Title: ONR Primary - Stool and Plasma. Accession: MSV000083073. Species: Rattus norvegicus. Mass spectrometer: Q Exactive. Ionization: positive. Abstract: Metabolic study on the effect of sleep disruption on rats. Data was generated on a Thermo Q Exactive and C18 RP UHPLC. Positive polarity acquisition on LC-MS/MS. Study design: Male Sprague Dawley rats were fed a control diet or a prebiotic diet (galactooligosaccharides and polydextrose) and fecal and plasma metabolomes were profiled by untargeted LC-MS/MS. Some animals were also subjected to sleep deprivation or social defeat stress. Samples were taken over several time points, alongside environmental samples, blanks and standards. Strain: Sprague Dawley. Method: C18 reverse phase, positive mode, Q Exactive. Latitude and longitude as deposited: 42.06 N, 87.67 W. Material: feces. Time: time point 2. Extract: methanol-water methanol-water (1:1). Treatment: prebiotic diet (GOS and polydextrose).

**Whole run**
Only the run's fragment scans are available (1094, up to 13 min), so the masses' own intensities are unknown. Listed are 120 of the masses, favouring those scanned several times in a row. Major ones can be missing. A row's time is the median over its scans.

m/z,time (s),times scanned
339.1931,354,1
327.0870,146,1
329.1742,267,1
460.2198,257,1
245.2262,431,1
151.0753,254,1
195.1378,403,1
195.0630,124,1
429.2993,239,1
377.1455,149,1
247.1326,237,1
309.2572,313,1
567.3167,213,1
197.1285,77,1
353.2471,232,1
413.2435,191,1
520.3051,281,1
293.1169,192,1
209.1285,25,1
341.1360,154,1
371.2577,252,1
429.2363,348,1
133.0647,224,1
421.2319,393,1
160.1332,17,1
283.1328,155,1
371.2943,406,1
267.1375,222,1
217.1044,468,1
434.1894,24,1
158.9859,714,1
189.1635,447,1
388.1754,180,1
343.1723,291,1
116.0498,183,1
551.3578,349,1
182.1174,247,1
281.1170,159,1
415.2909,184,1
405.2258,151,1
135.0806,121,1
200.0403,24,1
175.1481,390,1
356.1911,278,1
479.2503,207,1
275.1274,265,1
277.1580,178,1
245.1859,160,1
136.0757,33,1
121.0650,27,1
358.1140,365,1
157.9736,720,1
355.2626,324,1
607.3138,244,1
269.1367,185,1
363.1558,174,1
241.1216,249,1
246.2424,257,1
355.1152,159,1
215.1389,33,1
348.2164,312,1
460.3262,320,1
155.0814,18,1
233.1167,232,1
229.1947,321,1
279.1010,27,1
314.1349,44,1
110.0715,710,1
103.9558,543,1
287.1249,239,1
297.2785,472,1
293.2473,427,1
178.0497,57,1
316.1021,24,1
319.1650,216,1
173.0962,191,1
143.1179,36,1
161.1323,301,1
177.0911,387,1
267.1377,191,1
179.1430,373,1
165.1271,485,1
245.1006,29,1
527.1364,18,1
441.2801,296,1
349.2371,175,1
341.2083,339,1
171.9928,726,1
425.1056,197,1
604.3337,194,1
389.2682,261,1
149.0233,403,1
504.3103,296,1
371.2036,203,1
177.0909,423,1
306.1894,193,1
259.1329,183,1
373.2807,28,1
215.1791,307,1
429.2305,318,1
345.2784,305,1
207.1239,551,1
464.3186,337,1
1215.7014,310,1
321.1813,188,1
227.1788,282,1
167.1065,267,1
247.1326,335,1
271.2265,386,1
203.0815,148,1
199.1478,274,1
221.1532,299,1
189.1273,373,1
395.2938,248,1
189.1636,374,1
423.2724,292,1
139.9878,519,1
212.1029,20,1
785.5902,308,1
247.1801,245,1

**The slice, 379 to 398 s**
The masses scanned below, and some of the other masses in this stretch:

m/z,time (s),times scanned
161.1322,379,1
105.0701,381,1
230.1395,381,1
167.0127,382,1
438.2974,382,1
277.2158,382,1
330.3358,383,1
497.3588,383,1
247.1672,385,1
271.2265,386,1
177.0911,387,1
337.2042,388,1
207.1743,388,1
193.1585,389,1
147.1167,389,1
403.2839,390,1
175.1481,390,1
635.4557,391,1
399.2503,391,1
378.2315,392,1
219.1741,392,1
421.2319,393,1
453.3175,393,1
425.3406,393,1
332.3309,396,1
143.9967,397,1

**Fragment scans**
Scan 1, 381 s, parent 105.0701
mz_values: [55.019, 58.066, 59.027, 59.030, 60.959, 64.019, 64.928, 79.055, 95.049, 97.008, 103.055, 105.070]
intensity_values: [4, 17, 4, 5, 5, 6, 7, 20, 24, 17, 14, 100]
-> Best ion formula, uncertain: C8H9+. A better scan would help confirm this.

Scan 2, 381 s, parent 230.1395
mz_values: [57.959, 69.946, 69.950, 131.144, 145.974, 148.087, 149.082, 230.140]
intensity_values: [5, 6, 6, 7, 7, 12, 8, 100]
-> Composition C12H16N5+; not identified further. A better scan would help confirm this.

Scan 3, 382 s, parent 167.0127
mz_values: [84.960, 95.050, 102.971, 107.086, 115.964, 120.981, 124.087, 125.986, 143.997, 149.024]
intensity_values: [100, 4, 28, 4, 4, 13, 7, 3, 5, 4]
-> Reads as inorganic or metal-containing ion. Estimated probability 0.80.

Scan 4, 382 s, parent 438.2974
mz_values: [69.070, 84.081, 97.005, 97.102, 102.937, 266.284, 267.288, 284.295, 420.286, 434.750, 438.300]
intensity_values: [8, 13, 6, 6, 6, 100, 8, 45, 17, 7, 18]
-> [M+H]+ of C21H44NO6P. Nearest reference: LPE O-16:1; the fit is partial. (ether lysophosphatidylethanolamine).
Annotated peaks:
- 438.300 C21H45NO6P+ precursor
- 420.286 C21H43NO5P+
- 284.295 C18H38NO+
- 266.284 C18H36N+
- 97.102 C7H13+
- 84.081 C5H10N+

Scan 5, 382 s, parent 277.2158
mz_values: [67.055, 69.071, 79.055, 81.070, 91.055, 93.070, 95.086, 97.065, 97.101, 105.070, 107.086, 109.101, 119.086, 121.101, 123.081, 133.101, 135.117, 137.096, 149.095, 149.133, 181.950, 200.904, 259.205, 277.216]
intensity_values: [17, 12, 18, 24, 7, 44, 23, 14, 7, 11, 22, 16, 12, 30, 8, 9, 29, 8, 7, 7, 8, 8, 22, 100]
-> Composition C18H29O2+; not identified further. Estimated probability 1.00. Class: Fatty Acyls.
Annotated peaks:
- 277.216 C18H29O2+ precursor
- 259.205 C18H27O+
- 149.133 C11H17+
- 137.096 C9H13O+
- 135.117 C10H15+
- 133.101 C10H13+
- 123.081 C8H11O+
- 121.101 C9H13+
- 119.086 C9H11+
- 109.101 C8H13+
- 107.086 C8H11+
- 105.070 C8H9+
- 97.101 C7H13+
- 97.065 C6H9O+
- 95.086 C7H11+
- 93.070 C7H9+
- 91.055 C7H7+
- 81.070 C6H9+
- 79.055 C6H7+
- 69.071 C5H9+
- 67.055 C5H7+

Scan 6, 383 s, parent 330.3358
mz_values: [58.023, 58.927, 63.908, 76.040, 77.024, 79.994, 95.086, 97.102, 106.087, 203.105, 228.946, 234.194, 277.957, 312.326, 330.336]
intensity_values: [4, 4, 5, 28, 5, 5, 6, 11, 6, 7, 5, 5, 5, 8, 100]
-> Best ion formula, uncertain: C20H44NO2+. Estimated probability 0.74.
Annotated peaks:
- 330.336 C20H44NO2+ precursor
- 312.326 C20H42NO+
- 106.087 C4H12NO2+
- 97.102 C7H13+
- 95.086 C7H11+
- 76.040 C2H6NO2+

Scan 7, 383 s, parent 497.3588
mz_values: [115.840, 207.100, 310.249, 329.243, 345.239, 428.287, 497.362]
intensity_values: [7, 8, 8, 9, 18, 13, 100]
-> Best ion formula, uncertain: C30H50NaO4+. A better scan would help confirm this. Estimated probability 0.85.
Structure candidates for C30H50O4 [M+Na]+, most likely first:
- Bryodulcosigenin, CC(CCC(O)C(C)(C)O)C1CCC2(C)C3CC=C4C(CCC(O)C4(C)C)C3(C)C(=O)CC12C 18%
- none of these 82%
Annotated peaks:
- 497.362 C30H50NaO4+ precursor
- 345.239 C20H34NaO3+
- 207.100 C10H16NaO3+

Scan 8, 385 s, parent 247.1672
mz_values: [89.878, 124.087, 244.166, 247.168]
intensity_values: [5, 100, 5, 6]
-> Best ion formula, uncertain: C12H19N6+. A better scan would help confirm this. Estimated probability 0.89.
Annotated peaks:
- 247.168 C12H19N6+ precursor
- 124.087 C6H10N3+

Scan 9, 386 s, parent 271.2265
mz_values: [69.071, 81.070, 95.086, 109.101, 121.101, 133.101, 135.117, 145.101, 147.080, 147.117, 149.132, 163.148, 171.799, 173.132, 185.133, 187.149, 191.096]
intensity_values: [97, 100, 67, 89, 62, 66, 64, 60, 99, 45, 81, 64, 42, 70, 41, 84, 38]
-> Best ion formula, uncertain: C16H31O3+. Estimated probability 0.85.
Structure candidates for C16H30O3 [M+H]+, most likely first:
- CC1(O)CCC2C(C)(C)C(O)CCC2(C)C1CCO 29%
- COC1(C)CCC(C(C)C)C(O)C2C1CCC2(C)O 6%
- CC(CC(CO)CO)C1CCC2C(O)CCCC12C 5%
- none of these 60%
Annotated peaks:
- 187.149 C14H19+
- 173.132 C13H17+
- 149.132 C11H17+
- 147.117 C11H15+
- 145.101 C11H13+
- 135.117 C10H15+
- 133.101 C10H13+
- 121.101 C9H13+
- 109.101 C8H13+
- 95.086 C7H11+
- 81.070 C6H9+
- 69.071 C5H9+

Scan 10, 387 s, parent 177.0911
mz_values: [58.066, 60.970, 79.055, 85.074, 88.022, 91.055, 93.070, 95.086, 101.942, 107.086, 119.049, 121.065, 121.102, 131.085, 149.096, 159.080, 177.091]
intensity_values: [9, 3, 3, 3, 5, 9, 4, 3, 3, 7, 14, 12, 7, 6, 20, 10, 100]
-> C11H13O2+; most likely C11H12O2 as [M+H]+. No structure assigned. Estimated probability 0.71.
Annotated peaks:
- 177.091 C11H13O2+ precursor
- 159.080 C11H11O+
- 149.096 C10H13O+
- 131.085 C10H11+
- 121.102 C9H13+
- 121.065 C8H9O+
- 119.049 C8H7O+
- 107.086 C8H11+
- 95.086 C7H11+
- 93.070 C7H9+
- 91.055 C7H7+
- 79.055 C6H7+

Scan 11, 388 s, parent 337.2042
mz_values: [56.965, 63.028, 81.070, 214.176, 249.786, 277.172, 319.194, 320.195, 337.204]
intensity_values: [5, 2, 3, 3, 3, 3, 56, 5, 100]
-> Tentative formulas, best first: C19H30ClN2O+ 0.34. Mass differences fit H2O to 319.194. Low-mass fragments fit 81.070 C6H9+.

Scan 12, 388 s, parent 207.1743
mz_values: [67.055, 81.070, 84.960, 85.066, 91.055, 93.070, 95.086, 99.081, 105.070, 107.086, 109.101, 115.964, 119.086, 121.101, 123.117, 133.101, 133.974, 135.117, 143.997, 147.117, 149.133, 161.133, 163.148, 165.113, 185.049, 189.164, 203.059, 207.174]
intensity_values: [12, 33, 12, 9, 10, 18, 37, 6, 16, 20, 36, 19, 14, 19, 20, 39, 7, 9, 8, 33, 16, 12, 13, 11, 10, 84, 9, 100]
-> Composition C14H23O+; not identified further. Estimated probability 1.00.
Annotated peaks:
- 207.174 C14H23O+ precursor
- 189.164 C14H21+
- 163.148 C12H19+
- 161.133 C12H17+
- 149.133 C11H17+
- 147.117 C11H15+
- 135.117 C10H15+
- 133.101 C10H13+
- 123.117 C9H15+
- 121.101 C9H13+
- 119.086 C9H11+
- 109.101 C8H13+
- 107.086 C8H11+
- 105.070 C8H9+
- 99.081 C6H11O+
- 95.086 C7H11+
- 93.070 C7H9+
- 91.055 C7H7+
- 85.066 C5H9O+
- 81.070 C6H9+
- 67.055 C5H7+

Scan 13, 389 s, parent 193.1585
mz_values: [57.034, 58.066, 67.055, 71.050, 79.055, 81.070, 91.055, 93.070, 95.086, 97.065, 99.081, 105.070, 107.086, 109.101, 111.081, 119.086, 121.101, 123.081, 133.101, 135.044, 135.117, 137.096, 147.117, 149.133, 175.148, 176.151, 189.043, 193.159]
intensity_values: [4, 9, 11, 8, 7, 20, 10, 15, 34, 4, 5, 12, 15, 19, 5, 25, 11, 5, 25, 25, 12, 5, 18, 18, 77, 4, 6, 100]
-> Composition C13H21O+; not identified further. Estimated probability 1.00.
Annotated peaks:
- 193.159 C13H21O+ precursor
- 175.148 C13H19+
- 149.133 C11H17+
- 147.117 C11H15+
- 137.096 C9H13O+
- 135.117 C10H15+
- 133.101 C10H13+
- 123.081 C8H11O+
- 121.101 C9H13+
- 119.086 C9H11+
- 111.081 C7H11O+
- 109.101 C8H13+
- 107.086 C8H11+
- 105.070 C8H9+
- 99.081 C6H11O+
- 97.065 C6H9O+
- 95.086 C7H11+
- 93.070 C7H9+
- 91.055 C7H7+
- 81.070 C6H9+
- 79.055 C6H7+
- 71.050 C4H7O+
- 67.055 C5H7+
- 57.034 C3H5O+

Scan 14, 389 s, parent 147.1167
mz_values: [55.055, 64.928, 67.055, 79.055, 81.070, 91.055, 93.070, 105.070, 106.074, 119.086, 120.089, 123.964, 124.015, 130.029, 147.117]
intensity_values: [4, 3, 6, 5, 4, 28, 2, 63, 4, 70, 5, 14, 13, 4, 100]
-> Composition C11H15+; not identified further. Estimated probability 1.00.
Annotated peaks:
- 147.117 C11H15+ precursor
- 119.086 C9H11+
- 105.070 C8H9+
- 91.055 C7H7+
- 81.070 C6H9+
- 79.055 C6H7+
- 67.055 C5H7+
- 55.055 C4H7+

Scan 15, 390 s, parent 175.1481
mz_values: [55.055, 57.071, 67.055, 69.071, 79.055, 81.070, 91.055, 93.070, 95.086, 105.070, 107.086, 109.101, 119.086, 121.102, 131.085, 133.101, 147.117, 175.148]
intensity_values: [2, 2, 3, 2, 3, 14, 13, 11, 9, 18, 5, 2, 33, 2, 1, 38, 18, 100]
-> Composition C13H19+; not identified further. Estimated probability 1.00.
Structure candidates for C13H20O [M+H-H2O]+, most likely first:
- 2,5,5-trimethyl-1,3,6,7-tetrahydronaphthalen-2-ol, CC1(O)CC=C2C(=CCCC2(C)C)C1 12%
- CC1=CC2=CC(O)CC(C)(C)C2CC1 (in silico) 3%
- none of these 85%
Annotated peaks:
- 175.148 C13H19+ precursor
- 147.117 C11H15+
- 133.101 C10H13+
- 121.102 C9H13+
- 119.086 C9H11+
- 109.101 C8H13+
- 107.086 C8H11+
- 105.070 C8H9+
- 95.086 C7H11+
- 93.070 C7H9+
- 91.055 C7H7+
- 81.070 C6H9+
- 79.055 C6H7+
- 69.071 C5H9+
- 67.055 C5H7+
- 57.071 C4H9+
- 55.055 C4H7+

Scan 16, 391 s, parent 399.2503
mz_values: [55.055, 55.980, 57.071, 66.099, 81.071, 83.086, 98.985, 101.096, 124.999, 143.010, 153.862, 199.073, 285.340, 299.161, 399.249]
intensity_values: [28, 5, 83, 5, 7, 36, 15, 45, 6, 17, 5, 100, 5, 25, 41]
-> Tri(butoxyethyl)phosphate, CCCCOCCOP(=O)(OCCOCCCC)OCCOCCCC; C18H39O7P, [M+H]+. No standard was run. Estimated probability 0.97.
Structure candidates for C18H39O7P [M+H]+, most likely first:
- Tri(butoxyethyl)phosphate, CCCCOCCOP(=O)(OCCOCCCC)OCCOCCCC 97%
- none of these 3%
Annotated peaks:
- 399.249 C18H40O7P+ precursor
- 299.161 C12H28O6P+
- 199.073 C6H16O5P+
- 143.010 C2H8O5P+
- 124.999 C2H6O4P+
- 101.096 C6H13O+
- 98.985 H4O4P+
- 83.086 C6H11+
- 81.071 C6H9+
- 57.071 C4H9+
- 55.055 C4H7+

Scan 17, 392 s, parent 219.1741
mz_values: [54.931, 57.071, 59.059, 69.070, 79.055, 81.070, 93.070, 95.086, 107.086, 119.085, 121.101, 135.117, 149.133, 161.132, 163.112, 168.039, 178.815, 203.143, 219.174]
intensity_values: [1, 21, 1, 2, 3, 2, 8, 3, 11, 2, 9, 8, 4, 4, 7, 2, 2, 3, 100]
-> Composition C15H23O+; not identified further. Estimated probability 1.00.
Annotated peaks:
- 219.174 C15H23O+ precursor
- 203.143 C14H19O+
- 163.112 C11H15O+
- 161.132 C12H17+
- 149.133 C11H17+
- 135.117 C10H15+
- 121.101 C9H13+
- 119.085 C9H11+
- 107.086 C8H11+
- 95.086 C7H11+
- 93.070 C7H9+
- 81.070 C6H9+
- 79.055 C6H7+
- 69.070 C5H9+
- 57.071 C4H9+

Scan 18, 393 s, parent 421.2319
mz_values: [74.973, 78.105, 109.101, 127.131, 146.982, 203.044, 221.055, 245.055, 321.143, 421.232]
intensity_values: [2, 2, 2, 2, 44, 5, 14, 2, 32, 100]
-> Comes out with scan 16, and together they fit one molecule, C18H39O7P, as [M+H]+ there and [M+Na]+ here. So this ion is probably C18H39NaO7P+.
Structure candidates for C18H39O7P [M+Na]+, most likely first:
- Tri(butoxyethyl)phosphate, CCCCOCCOP(=O)(OCCOCCCC)OCCOCCCC 17%
- none of these 83%
Annotated peaks:
- 421.232 C18H39NaO7P+ precursor
- 321.143 C12H27NaO6P+
- 221.055 C6H15NaO5P+
- 203.044 C6H13NaO4P+
- 146.982 C2H5NaO4P+
- 109.101 C8H13+

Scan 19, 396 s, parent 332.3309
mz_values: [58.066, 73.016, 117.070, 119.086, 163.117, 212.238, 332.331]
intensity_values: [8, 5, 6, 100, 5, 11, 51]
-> Composition C23H42N+; not identified further. Estimated probability 1.00.
Annotated peaks:
- 332.331 C23H42N+ precursor
- 212.238 C14H30N+
- 119.086 C9H11+
- 117.070 C9H9+
- 58.066 C3H8N+

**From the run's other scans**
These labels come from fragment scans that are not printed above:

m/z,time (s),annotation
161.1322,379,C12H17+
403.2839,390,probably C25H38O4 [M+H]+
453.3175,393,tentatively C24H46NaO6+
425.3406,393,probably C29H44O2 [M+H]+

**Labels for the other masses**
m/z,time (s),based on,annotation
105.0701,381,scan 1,tentatively C8H9+
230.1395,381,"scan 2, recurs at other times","probably C12H16N5+ (perhaps background, or a peak's tail)"
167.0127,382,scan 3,probably an inorganic or metal-containing ion
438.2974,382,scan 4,"tentatively LPE O-16:1 or an isomer, C21H44NO6P [M+H]+"
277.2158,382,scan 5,C18H29O2+
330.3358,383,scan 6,tentatively C20H44NO2+
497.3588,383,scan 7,tentatively C30H50NaO4+
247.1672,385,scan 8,tentatively C12H19N6+
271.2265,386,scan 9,tentatively C16H31O3+
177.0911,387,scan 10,probably C11H12O2 [M+H]+
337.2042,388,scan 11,unassigned
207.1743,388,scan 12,C14H23O+
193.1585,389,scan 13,C13H21O+
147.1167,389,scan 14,C11H15+
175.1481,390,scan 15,C13H19+
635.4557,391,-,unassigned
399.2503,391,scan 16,"Tri(butoxyethyl)phosphate, C18H39O7P [M+H]+, usually a lab contaminant"
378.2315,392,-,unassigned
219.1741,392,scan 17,C15H23O+
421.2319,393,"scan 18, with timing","probably [M+Na]+ of the molecule that gives 399.2503 (Tri(butoxyethyl)phosphate), usually a lab contaminant"
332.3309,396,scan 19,C23H42N+
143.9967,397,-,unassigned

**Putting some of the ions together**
- At 391 s, 2 masses probably come from one molecule, Tri(butoxyethyl)phosphate (C18H39O7P), usually a lab contaminant: 399.2503 [M+H]+ and 421.2319 [M+Na]+.